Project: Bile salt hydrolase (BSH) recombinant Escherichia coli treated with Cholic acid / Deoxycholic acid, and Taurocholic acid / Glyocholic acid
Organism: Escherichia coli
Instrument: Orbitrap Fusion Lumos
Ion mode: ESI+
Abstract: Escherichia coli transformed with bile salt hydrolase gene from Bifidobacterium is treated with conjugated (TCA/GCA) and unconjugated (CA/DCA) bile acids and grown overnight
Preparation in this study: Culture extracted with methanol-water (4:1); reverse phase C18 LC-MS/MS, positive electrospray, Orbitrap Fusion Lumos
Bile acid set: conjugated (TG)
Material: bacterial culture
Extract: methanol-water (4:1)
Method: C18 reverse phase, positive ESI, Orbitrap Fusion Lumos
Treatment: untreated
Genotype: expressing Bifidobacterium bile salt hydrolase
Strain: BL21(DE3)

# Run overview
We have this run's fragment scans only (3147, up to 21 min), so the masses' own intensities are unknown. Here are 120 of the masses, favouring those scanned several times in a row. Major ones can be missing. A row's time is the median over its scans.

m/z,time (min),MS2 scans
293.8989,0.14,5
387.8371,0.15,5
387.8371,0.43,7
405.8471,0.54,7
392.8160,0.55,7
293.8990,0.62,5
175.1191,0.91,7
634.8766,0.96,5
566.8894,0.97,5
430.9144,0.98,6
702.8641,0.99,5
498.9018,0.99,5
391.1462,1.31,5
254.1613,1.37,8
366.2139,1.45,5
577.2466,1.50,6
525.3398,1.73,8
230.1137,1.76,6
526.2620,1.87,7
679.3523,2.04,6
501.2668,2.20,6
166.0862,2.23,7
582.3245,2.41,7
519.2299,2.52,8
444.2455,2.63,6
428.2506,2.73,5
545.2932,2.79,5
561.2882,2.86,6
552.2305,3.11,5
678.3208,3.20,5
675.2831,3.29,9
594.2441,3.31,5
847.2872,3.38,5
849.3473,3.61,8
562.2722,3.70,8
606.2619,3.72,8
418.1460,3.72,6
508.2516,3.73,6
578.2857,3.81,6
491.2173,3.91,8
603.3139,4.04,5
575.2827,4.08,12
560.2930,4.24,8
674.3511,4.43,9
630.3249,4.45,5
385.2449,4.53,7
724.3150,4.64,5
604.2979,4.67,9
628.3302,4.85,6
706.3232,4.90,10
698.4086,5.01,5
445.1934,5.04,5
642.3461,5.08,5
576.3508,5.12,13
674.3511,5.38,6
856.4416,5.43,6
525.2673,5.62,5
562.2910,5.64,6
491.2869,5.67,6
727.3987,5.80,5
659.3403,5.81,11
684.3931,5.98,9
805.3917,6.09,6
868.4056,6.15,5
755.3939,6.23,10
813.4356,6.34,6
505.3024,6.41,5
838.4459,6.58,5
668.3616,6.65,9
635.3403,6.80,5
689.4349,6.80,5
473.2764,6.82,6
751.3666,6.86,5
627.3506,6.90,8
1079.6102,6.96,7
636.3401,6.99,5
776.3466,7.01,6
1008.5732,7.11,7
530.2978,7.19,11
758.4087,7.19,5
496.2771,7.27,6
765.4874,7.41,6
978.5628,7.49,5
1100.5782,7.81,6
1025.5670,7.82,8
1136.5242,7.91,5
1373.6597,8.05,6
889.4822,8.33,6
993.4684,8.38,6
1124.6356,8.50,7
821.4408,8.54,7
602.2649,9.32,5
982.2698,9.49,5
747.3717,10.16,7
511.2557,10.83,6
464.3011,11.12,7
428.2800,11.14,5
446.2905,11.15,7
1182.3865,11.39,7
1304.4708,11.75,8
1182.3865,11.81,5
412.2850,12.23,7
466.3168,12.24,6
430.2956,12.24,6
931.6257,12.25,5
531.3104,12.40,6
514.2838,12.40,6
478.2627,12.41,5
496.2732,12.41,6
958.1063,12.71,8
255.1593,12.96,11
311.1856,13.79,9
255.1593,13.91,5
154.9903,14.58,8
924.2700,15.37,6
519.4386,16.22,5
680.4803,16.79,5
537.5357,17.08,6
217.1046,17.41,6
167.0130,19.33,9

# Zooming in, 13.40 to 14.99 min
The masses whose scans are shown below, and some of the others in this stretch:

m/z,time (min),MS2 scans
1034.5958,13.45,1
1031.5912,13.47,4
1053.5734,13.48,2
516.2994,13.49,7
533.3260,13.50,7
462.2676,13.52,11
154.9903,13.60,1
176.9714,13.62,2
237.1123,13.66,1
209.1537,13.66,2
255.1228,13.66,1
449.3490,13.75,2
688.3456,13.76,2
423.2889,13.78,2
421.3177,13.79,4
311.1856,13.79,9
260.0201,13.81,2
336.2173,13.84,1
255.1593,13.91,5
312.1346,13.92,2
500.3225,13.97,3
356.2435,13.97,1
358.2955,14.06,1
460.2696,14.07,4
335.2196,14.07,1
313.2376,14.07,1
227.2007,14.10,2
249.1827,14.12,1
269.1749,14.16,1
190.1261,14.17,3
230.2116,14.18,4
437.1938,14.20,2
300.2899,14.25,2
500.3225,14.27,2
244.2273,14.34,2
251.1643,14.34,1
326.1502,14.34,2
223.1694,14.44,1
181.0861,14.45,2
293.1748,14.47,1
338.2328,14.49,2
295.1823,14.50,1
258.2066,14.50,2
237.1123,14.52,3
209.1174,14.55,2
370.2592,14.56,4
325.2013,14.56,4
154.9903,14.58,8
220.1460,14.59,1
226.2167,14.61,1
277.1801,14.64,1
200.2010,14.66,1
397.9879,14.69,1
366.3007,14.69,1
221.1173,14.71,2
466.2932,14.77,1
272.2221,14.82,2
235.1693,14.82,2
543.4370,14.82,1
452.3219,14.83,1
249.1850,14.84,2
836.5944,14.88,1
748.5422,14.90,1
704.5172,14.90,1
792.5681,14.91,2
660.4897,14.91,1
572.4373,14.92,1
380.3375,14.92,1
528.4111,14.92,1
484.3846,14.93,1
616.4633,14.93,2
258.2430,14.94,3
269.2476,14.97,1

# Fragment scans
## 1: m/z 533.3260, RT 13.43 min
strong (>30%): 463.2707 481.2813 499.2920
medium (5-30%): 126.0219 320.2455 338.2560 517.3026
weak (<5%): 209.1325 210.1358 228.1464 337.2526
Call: [M+NH4]+ of C26H45NO7S; best candidate, uncertain: Taurocholic acid, CC(CCC(=O)NCCS(=O)(=O)O)C1CCC2C3C(O)CC4CC(O)CCC4(C)C3CC(O)C12C. Confidence 0.69.
Candidates for C26H45NO7S [M+NH4]+, with the chance of each: Taurocholic acid, CC(CCC(=O)NCCS(=O)(=O)O)C1CCC2C3C(O)CC4CC(O)CCC4(C)C3CC(O)C12C, p=0.69; something else, p=0.31
Annotated peaks: 126.0219 C2H8NO3S+; 338.2560 C19H34N2O3+•; 463.2707 C23H43O7S+ loss of C3H6N2

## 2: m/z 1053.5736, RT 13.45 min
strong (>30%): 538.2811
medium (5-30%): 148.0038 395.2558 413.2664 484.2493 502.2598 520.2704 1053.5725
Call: Comes out with scan 1, and the two masses fit one molecule, C26H45NO7S, as [M+NH4]+ there and [2M+Na]+ here. So this ion is probably C52H90N2NaO14S2+.

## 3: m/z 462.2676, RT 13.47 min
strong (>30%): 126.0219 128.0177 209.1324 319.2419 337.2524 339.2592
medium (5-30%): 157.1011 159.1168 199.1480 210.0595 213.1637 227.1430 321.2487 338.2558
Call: Tentative composition C26H40NO4S+. A better scan would help confirm this. Confidence 0.78.
Annotated peaks: 126.0219 C2H8NO3S+; 157.1011 C12H13+; 159.1168 C12H15+; 199.1480 C15H19+; 209.1324 C16H17+; 213.1637 C16H21+; 227.1430 C16H19O+; 319.2419 C24H31+; 321.2487 C20H35NS+•; 337.2524 C24H33O+

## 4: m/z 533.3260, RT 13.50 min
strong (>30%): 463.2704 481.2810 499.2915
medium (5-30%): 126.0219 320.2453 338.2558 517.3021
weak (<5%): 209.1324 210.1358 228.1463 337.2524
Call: Tentative composition C26H49N2O7S+.

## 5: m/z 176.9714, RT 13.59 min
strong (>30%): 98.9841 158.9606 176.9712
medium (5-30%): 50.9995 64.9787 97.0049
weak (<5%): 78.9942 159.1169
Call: [M+H]+ of CH6O6P2; best candidate, uncertain: Medronic acid, O=P(O)(O)CP(=O)(O)O. Confidence 0.65.
Candidates for CH6O6P2 [M+H]+, with the chance of each: Medronic acid, O=P(O)(O)CP(=O)(O)O, p=0.65; something else, p=0.35
Annotated peaks: 97.0049 CH6O3P+ loss of HPO3; 158.9606 CH5O5P2+ loss of H2O; 176.9712 CH7O6P2+ precursor

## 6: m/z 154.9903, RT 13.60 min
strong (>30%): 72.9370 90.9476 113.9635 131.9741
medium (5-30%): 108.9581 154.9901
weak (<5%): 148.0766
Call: Likely inorganic or metal-containing ion. Confidence 0.80.

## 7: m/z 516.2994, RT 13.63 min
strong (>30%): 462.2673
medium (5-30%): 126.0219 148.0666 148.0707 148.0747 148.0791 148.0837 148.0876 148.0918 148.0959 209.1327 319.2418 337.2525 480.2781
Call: Appears at about the same time as scan 1, and together they fit one molecule, C26H45NO7S, as [M+NH4]+ there and [M+H]+ here. That would make the ion C26H46NO7S+.
Candidates for C26H45NO7S [M+H]+, with the chance of each: CC(CCC(=O)NCCS(=O)(=O)O)C1CCC2C3(O)CCC4CC(O)CCC4(C)C3CC(O)C12C, p=0.16; CC(CCC(=O)NCCS(=O)(=O)O)C1CCC2C3CC(O)C4CC(O)CCC4(C)C3CC(O)C12C, p=0.07; Taurocholic acid, CC(CCC(=O)NCCS(=O)(=O)O)C1CCC2C3C(O)CC4CC(O)CCC4(C)C3CC(O)C12C, p=0.07; taurohyocholic acid, CC(CCC(=O)NCCS(=O)(=O)O)C1CCC2C3C(O)C(O)C4CC(O)CCC4(C)C3CCC12C, p=0.05; something else, p=0.65
Annotated peaks: 126.0219 C2H8NO3S+; 209.1327 C16H17+; 319.2418 C24H31+; 337.2525 C24H33O+; 462.2673 C26H40NO4S+ loss of 3 H2O; 480.2781 C26H42NO5S+ loss of 2 H2O

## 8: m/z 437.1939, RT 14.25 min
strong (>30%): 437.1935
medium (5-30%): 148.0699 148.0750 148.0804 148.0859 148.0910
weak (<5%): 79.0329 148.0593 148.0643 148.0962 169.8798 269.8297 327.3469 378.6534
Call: Tentative composition C24H30NaO6+. This ion alone may not settle the call.

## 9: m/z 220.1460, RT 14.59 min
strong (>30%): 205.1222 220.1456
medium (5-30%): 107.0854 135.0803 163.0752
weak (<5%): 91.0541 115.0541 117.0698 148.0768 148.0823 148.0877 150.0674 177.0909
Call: Fragments with one fitting formula: 135.0803 C9H11O+, 107.0854 C8H11+. Formula: undetermined. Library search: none.

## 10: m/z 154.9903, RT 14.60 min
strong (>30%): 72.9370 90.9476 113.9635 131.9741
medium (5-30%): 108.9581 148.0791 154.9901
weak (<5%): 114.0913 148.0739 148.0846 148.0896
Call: Likely inorganic or metal-containing ion. Confidence 0.80.

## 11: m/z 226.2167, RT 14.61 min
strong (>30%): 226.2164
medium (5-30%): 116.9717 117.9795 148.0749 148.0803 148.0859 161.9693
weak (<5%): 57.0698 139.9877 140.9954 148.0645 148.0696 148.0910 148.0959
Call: Tentative composition C14H28NO+. This ion alone may not settle the call.

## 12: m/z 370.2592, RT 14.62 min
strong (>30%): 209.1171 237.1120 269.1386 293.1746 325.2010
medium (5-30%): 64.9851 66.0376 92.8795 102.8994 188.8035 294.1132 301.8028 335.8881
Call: Tentative composition C20H36NO5+. The call may need more than this one scan. Confidence 0.61.
Annotated peaks: 209.1171 C12H17O3+; 269.1386 C14H21O5+; 293.1746 C17H25O4+; 325.2010 C18H29O5+ loss of C2H7N

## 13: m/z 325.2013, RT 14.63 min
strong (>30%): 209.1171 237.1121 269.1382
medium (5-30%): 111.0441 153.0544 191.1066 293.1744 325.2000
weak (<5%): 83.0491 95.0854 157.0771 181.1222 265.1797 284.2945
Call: Ion C18H29O5+, likely [M+H]+ of C18H28O5; structure open. Confidence 0.82.
Annotated peaks: 83.0491 C5H7O+; 95.0854 C7H11+; 111.0441 C6H7O2+; 153.0544 C8H9O3+; 181.1222 C11H17O2+; 191.1066 C12H15O2+; 209.1171 C12H17O3+; 237.1121 C13H17O4+ loss of C5H12O; 265.1797 C16H25O3+ loss of C2H4O2; 269.1382 C14H21O5+ loss of C4H8; 293.1744 C17H25O4+ loss of CH4O; 325.2000 C18H29O5+ precursor

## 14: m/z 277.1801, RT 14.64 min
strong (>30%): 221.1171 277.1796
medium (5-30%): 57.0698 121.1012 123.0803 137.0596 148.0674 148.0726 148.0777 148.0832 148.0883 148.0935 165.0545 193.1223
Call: Ion C17H25O3+, likely [M+H]+ of C17H24O3; structure open. Confidence 0.86.
Annotated peaks: 57.0698 C4H9+; 121.1012 C9H13+; 123.0803 C8H11O+; 137.0596 C8H9O2+; 165.0545 C9H9O3+; 193.1223 C12H17O2+ loss of C5H8O; 221.1171 C13H17O3+ loss of C4H8; 277.1796 C17H25O3+ precursor

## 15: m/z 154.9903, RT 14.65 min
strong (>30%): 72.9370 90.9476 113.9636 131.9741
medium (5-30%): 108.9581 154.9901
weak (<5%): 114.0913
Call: Likely inorganic or metal-containing ion. Confidence 0.80.

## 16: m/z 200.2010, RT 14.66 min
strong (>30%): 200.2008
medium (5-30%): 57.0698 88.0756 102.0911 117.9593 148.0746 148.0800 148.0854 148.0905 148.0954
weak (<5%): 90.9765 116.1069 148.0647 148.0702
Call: Ion C12H26NO+, likely [M+H]+ of C12H25NO; structure open.

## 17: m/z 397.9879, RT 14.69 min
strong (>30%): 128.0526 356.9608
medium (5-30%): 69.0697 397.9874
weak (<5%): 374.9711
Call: Fragments with one fitting formula: 69.0697 C5H9+. Tentative formulas, best first: C10H13N3O8PS2+, score 0.20; C11H13ClN3O7S2+, score 0.15; C16H17BrNO2S2+, score 0.14. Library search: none.

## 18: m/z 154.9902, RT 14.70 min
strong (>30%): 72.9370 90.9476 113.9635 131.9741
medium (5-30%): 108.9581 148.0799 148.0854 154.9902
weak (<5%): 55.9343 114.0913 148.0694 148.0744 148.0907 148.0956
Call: Likely inorganic or metal-containing ion. Confidence 0.80.

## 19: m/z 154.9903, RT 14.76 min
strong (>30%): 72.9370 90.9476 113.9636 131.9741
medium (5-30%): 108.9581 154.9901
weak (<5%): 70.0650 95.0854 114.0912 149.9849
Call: Likely inorganic or metal-containing ion. Confidence 0.80.

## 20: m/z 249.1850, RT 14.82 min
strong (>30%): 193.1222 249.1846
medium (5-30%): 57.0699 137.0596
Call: Likely 3',5'-Bis(tert-butyl)-4'-hydroxyacetophenone, CC(=O)c1cc(C(C)(C)C)c(O)c(C(C)(C)C)c1 (C16H24O2, [M+H]+). Confidence 0.76.
Candidates for C16H24O2 [M+H]+, with the chance of each: 3',5'-Bis(tert-butyl)-4'-hydroxyacetophenone, CC(=O)c1cc(C(C)(C)C)c(O)c(C(C)(C)C)c1, p=0.76; 1-(3,5-ditert-butyl-2-hydroxyphenyl)ethanone, CC(=O)c1cc(C(C)(C)C)cc(C(C)(C)C)c1O, p=0.03; 7-tert-butyl-2,2,8-trimethyl-3,4-dihydrochromen-6-ol, Cc1c2c(cc(O)c1C(C)(C)C)CCC(C)(C)O2, p=0.03; something else, p=0.18
Annotated peaks: 57.0699 C4H9+; 137.0596 C8H9O2+; 193.1222 C12H17O2+ loss of C4H8; 249.1846 C16H25O2+ precursor

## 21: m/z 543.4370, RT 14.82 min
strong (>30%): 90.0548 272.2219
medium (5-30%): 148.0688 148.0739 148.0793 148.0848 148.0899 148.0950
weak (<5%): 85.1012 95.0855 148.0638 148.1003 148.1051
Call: Tentative composition C30H59N2O6+. A better scan would help confirm this. Confidence 0.72.
Annotated peaks: 90.0548 C3H8NO2+; 272.2219 C15H30NO3+

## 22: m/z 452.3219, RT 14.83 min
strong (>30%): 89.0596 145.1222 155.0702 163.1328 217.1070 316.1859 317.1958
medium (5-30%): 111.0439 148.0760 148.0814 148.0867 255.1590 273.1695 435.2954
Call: Ion formula C22H46NO8+; adduct and structure open. Confidence 0.98.
Annotated peaks: 89.0596 C4H9O2+; 111.0439 C6H7O2+; 145.1222 C8H17O2+; 155.0702 C8H11O3+; 163.1328 C8H19O3+; 217.1070 C10H17O5+; 435.2954 C22H43O8+ loss of NH3

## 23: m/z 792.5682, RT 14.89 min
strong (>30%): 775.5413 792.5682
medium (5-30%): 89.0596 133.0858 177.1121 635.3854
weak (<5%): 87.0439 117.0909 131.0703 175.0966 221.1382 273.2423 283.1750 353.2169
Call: Ion C38H82NO15+, likely [M+NH4]+ of C38H78O15; structure open. Confidence 0.88. Likely class: Organooxygen compounds.
Candidates for C38H78O15 [M+NH4]+, with the chance of each: CCCCCCCCCCOCCOCCOCCOCCOCCOCCOCCOCCOCCOCCOCCOCCOCCOCCO, p=0.49; something else, p=0.51
Annotated peaks: 87.0439 C4H7O2+; 89.0596 C4H9O2+; 117.0909 C6H13O2+; 131.0703 C6H11O3+; 133.0858 C6H13O3+; 175.0966 C8H15O4+; 177.1121 C8H17O4+; 221.1382 C10H21O5+; 273.2423 C16H33O3+; 283.1750 C12H27O7+; 353.2169 C16H33O8+; 635.3854 C28H59O15+; 775.5413 C38H79O15+ loss of NH3; 792.5682 C38H82NO15+ precursor

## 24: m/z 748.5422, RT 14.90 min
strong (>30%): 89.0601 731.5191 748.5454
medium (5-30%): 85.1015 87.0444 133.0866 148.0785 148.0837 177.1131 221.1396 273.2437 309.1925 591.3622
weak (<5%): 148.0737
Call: Ion C36H78NO14+, likely [M+NH4]+ of C36H74O14; structure open.

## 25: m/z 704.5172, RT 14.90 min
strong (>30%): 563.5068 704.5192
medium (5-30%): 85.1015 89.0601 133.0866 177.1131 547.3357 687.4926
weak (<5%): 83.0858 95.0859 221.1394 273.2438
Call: Fragments with one fitting formula: 89.0601 C4H9O2+, 85.1015 C6H13+. Formula: undetermined. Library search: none.

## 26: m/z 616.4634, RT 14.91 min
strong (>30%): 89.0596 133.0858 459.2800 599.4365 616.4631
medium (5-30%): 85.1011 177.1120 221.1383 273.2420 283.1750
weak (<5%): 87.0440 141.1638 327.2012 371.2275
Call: [M+NH4]+ of C30H62O11; a weak lead is CCCCCCCCCCOCCOCCOCCOCCOCCOCCOCCOCCOCCOCCO or something close to it. Confidence 0.54.
Annotated peaks: 85.1011 C6H13+; 87.0440 C4H7O2+; 89.0596 C4H9O2+; 133.0858 C6H13O3+; 141.1638 C10H21+; 177.1120 C8H17O4+; 221.1383 C10H21O5+; 273.2420 C16H33O3+; 283.1750 C12H27O7+; 327.2012 C14H31O8+; 371.2275 C16H35O9+; 459.2800 C20H43O11+; 599.4365 C30H63O11+ loss of NH3; 616.4631 C30H66NO11+ precursor

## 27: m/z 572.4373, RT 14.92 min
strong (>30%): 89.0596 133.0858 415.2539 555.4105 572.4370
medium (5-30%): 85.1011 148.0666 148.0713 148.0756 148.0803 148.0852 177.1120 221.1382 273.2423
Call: [M+NH4]+ of C28H58O10; a weak lead is CCCCCCCCCCOCCOCCOCCOCCOCCOCCOCCOCCOCCO or something close to it. Confidence 0.53.
Annotated peaks: 85.1011 C6H13+; 89.0596 C4H9O2+; 133.0858 C6H13O3+; 177.1120 C8H17O4+; 221.1382 C10H21O5+; 273.2423 C16H33O3+; 415.2539 C18H39O10+; 555.4105 C28H59O10+ loss of NH3; 572.4370 C28H62NO10+ precursor

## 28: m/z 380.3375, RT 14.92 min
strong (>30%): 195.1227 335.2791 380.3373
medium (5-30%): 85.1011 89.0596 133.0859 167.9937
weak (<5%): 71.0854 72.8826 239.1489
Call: [M+NH4]+ of C20H42O5; probably 3,6,9,12-Tetraoxatetracosan-1-ol, CCCCCCCCCCCCOCCOCCOCCOCCO or a near isomer. Confidence 0.76. Likely class: Organooxygen compounds.
Annotated peaks: 71.0854 C5H11+; 85.1011 C6H13+; 195.1227 C8H19O5+; 335.2791 C18H39O5+ loss of C2H7N; 380.3373 C20H46NO5+ precursor

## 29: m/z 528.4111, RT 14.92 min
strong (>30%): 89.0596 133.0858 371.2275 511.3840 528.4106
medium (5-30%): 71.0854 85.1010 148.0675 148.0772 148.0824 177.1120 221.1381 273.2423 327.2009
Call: [M+NH4]+ of C26H54O9; a weak lead is CCCCCCCCCCOCCOCCOCCOCCOCCOCCOCCOCCO or something close to it. Confidence 0.59. Likely class: Organooxygen compounds.
Annotated peaks: 71.0854 C5H11+; 85.1010 C6H13+; 89.0596 C4H9O2+; 133.0858 C6H13O3+; 177.1120 C8H17O4+; 221.1381 C10H21O5+; 273.2423 C16H33O3+; 327.2009 C14H31O8+; 371.2275 C16H35O9+; 511.3840 C26H55O9+ loss of NH3; 528.4106 C26H58NO9+ precursor

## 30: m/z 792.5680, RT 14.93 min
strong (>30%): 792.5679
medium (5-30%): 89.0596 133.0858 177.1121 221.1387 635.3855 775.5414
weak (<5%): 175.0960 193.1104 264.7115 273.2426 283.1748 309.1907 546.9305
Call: Ion C38H82NO15+, likely [M+NH4]+ of C38H78O15; structure open. Confidence 0.87.
Candidates for C38H78O15 [M+NH4]+, with the chance of each: CCCCCCCCCCOCCOCCOCCOCCOCCOCCOCCOCCOCCOCCOCCOCCOCCOCCO, p=0.49; something else, p=0.51
Annotated peaks: 89.0596 C4H9O2+; 133.0858 C6H13O3+; 175.0960 C8H15O4+; 177.1121 C8H17O4+; 221.1387 C10H21O5+; 273.2426 C16H33O3+; 283.1748 C12H27O7+; 309.1907 C14H29O7+; 635.3855 C28H59O15+; 775.5414 C38H79O15+ loss of NH3; 792.5679 C38H82NO15+ precursor

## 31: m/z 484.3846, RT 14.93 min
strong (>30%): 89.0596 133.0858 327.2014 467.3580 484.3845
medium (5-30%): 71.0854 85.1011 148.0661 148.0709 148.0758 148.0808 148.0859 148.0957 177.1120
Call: Tentative composition C24H54NO8+. The call may need more than this one scan. Confidence 0.81.
Candidates for C24H50O8 [M+NH4]+, with the chance of each: CCCCCCCCCCC(O)COCCOCCOCCOCCOCCOCCO, p=0.35; OCCCCCCCCCCCCOCCOCCOCCOCCOCCOCCO, p=0.03; something else, p=0.62
Annotated peaks: 71.0854 C5H11+; 85.1011 C6H13+; 89.0596 C4H9O2+; 133.0858 C6H13O3+; 177.1120 C8H17O4+; 327.2014 C14H31O8+; 467.3580 C24H51O8+ loss of NH3; 484.3845 C24H54NO8+ precursor

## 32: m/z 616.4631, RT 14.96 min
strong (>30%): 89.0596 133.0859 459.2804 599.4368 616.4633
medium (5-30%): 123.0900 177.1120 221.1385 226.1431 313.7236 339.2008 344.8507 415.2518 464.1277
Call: [M+NH4]+ of C30H62O11; a weak lead is CCCCCCCCCCOCCOCCOCCOCCOCCOCCOCCOCCOCCOCCO or something close to it. Confidence 0.53. Likely class: Organooxygen compounds.
Annotated peaks: 89.0596 C4H9O2+; 133.0859 C6H13O3+; 177.1120 C8H17O4+; 221.1385 C10H21O5+; 226.1431 C12H20NO3+; 459.2804 C20H43O11+; 599.4368 C30H63O11+ loss of NH3; 616.4633 C30H66NO11+ precursor

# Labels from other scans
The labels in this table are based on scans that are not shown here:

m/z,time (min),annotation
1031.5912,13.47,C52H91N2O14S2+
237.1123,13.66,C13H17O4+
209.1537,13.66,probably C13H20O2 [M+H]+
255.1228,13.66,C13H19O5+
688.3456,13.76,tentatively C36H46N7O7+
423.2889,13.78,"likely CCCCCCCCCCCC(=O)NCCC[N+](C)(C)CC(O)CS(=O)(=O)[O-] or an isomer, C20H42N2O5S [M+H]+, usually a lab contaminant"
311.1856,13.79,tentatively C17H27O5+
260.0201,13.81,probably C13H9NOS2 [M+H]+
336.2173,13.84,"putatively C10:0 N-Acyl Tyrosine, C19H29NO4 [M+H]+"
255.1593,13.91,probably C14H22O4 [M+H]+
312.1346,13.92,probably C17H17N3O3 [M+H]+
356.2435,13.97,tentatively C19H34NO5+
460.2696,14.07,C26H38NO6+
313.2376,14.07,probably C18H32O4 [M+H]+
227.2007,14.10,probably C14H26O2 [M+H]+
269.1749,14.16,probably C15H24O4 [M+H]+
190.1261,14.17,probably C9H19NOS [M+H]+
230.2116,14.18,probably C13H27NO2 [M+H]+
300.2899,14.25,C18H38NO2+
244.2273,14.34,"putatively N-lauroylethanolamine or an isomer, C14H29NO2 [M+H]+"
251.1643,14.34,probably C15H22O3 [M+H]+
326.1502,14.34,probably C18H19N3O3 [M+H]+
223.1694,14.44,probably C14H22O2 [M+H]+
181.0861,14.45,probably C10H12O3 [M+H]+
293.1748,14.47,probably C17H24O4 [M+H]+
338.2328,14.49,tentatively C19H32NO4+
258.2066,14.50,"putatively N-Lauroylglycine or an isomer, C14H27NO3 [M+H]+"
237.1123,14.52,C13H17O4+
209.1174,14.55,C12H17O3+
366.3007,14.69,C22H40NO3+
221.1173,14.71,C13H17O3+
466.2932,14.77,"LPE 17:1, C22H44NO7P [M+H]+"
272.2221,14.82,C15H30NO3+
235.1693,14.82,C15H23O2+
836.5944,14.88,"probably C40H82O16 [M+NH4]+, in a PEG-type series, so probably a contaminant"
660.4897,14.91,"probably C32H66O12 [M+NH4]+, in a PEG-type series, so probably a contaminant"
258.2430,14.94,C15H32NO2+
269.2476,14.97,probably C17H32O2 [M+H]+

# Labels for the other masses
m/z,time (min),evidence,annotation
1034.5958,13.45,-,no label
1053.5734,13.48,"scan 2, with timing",probably [2M+Na]+ of the molecule that gives 533.3260 (tentatively Taurocholic acid)
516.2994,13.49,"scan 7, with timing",probably [M+H]+ of the molecule that gives 533.3260 (tentatively Taurocholic acid)
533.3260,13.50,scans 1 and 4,"tentatively Taurocholic acid, C26H45NO7S [M+NH4]+"
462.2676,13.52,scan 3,tentatively C26H40NO4S+
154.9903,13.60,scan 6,probably an inorganic or metal-containing ion
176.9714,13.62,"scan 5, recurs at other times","tentatively Medronic acid, CH6O6P2 [M+H]+ (perhaps background, or a peak's tail)"
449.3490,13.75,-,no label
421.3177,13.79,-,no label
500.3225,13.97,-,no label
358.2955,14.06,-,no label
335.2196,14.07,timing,probably [M+Na]+ of the molecule that gives 313.2376 (C18H32O4)
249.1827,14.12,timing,probably [M+Na]+ of the molecule that gives 227.2007 (C14H26O2)
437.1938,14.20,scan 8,tentatively C24H30NaO6+
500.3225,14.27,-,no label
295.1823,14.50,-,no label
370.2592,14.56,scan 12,tentatively C20H36NO5+
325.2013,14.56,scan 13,probably C18H28O5 [M+H]+
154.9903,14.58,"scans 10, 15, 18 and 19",probably an inorganic or metal-containing ion
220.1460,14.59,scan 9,no label
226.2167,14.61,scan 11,tentatively C14H28NO+
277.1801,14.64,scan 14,probably C17H24O3 [M+H]+
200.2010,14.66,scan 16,probably C12H25NO [M+H]+
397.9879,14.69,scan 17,no label
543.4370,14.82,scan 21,tentatively C30H59N2O6+
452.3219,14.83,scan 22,C22H46NO8+
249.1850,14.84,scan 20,"likely 3',5'-Bis(tert-butyl)-4'-hydroxyacetophenone, C16H24O2 [M+H]+, usually a lab contaminant"
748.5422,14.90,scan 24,"probably C36H74O14 [M+NH4]+, in a PEG-type series, so probably a contaminant"
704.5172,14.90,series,"probably an ethoxylated polymer, one of a series with steps of C2H4O"
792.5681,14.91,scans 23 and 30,"probably C38H78O15 [M+NH4]+, in a PEG-type series, so probably a contaminant"
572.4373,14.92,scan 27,"tentatively CCCCCCCCCCOCCOCCOCCOCCOCCOCCOCCOCCOCCO or an isomer, C28H58O10 [M+NH4]+, usually a lab contaminant"
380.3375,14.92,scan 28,"likely 3,6,9,12-Tetraoxatetracosan-1-ol or an isomer, C20H42O5 [M+NH4]+, usually a lab contaminant"
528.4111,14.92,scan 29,"tentatively CCCCCCCCCCOCCOCCOCCOCCOCCOCCOCCOCCO or an isomer, C26H54O9 [M+NH4]+, usually a lab contaminant"
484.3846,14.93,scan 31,"tentatively C24H54NO8+, in a PEG-type series, so probably a contaminant"
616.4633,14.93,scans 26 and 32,"tentatively CCCCCCCCCCOCCOCCOCCOCCOCCOCCOCCOCCOCCOCCO or an isomer, C30H62O11 [M+NH4]+, usually a lab contaminant"

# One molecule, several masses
- At 13.50 min, 3 masses probably come from one molecule, tentatively Taurocholic acid (C26H45NO7S): 533.3260 [M+NH4]+, 516.2994 [M+H]+ and 1053.5734 [2M+Na]+.
- At 14.07 min, 2 masses probably come from one molecule, C18H32O4: 313.2376 [M+H]+ and 335.2196 [M+Na]+.
- At 14.10 min, 2 masses probably come from one molecule, C14H26O2: 227.2007 [M+H]+ and 249.1827 [M+Na]+.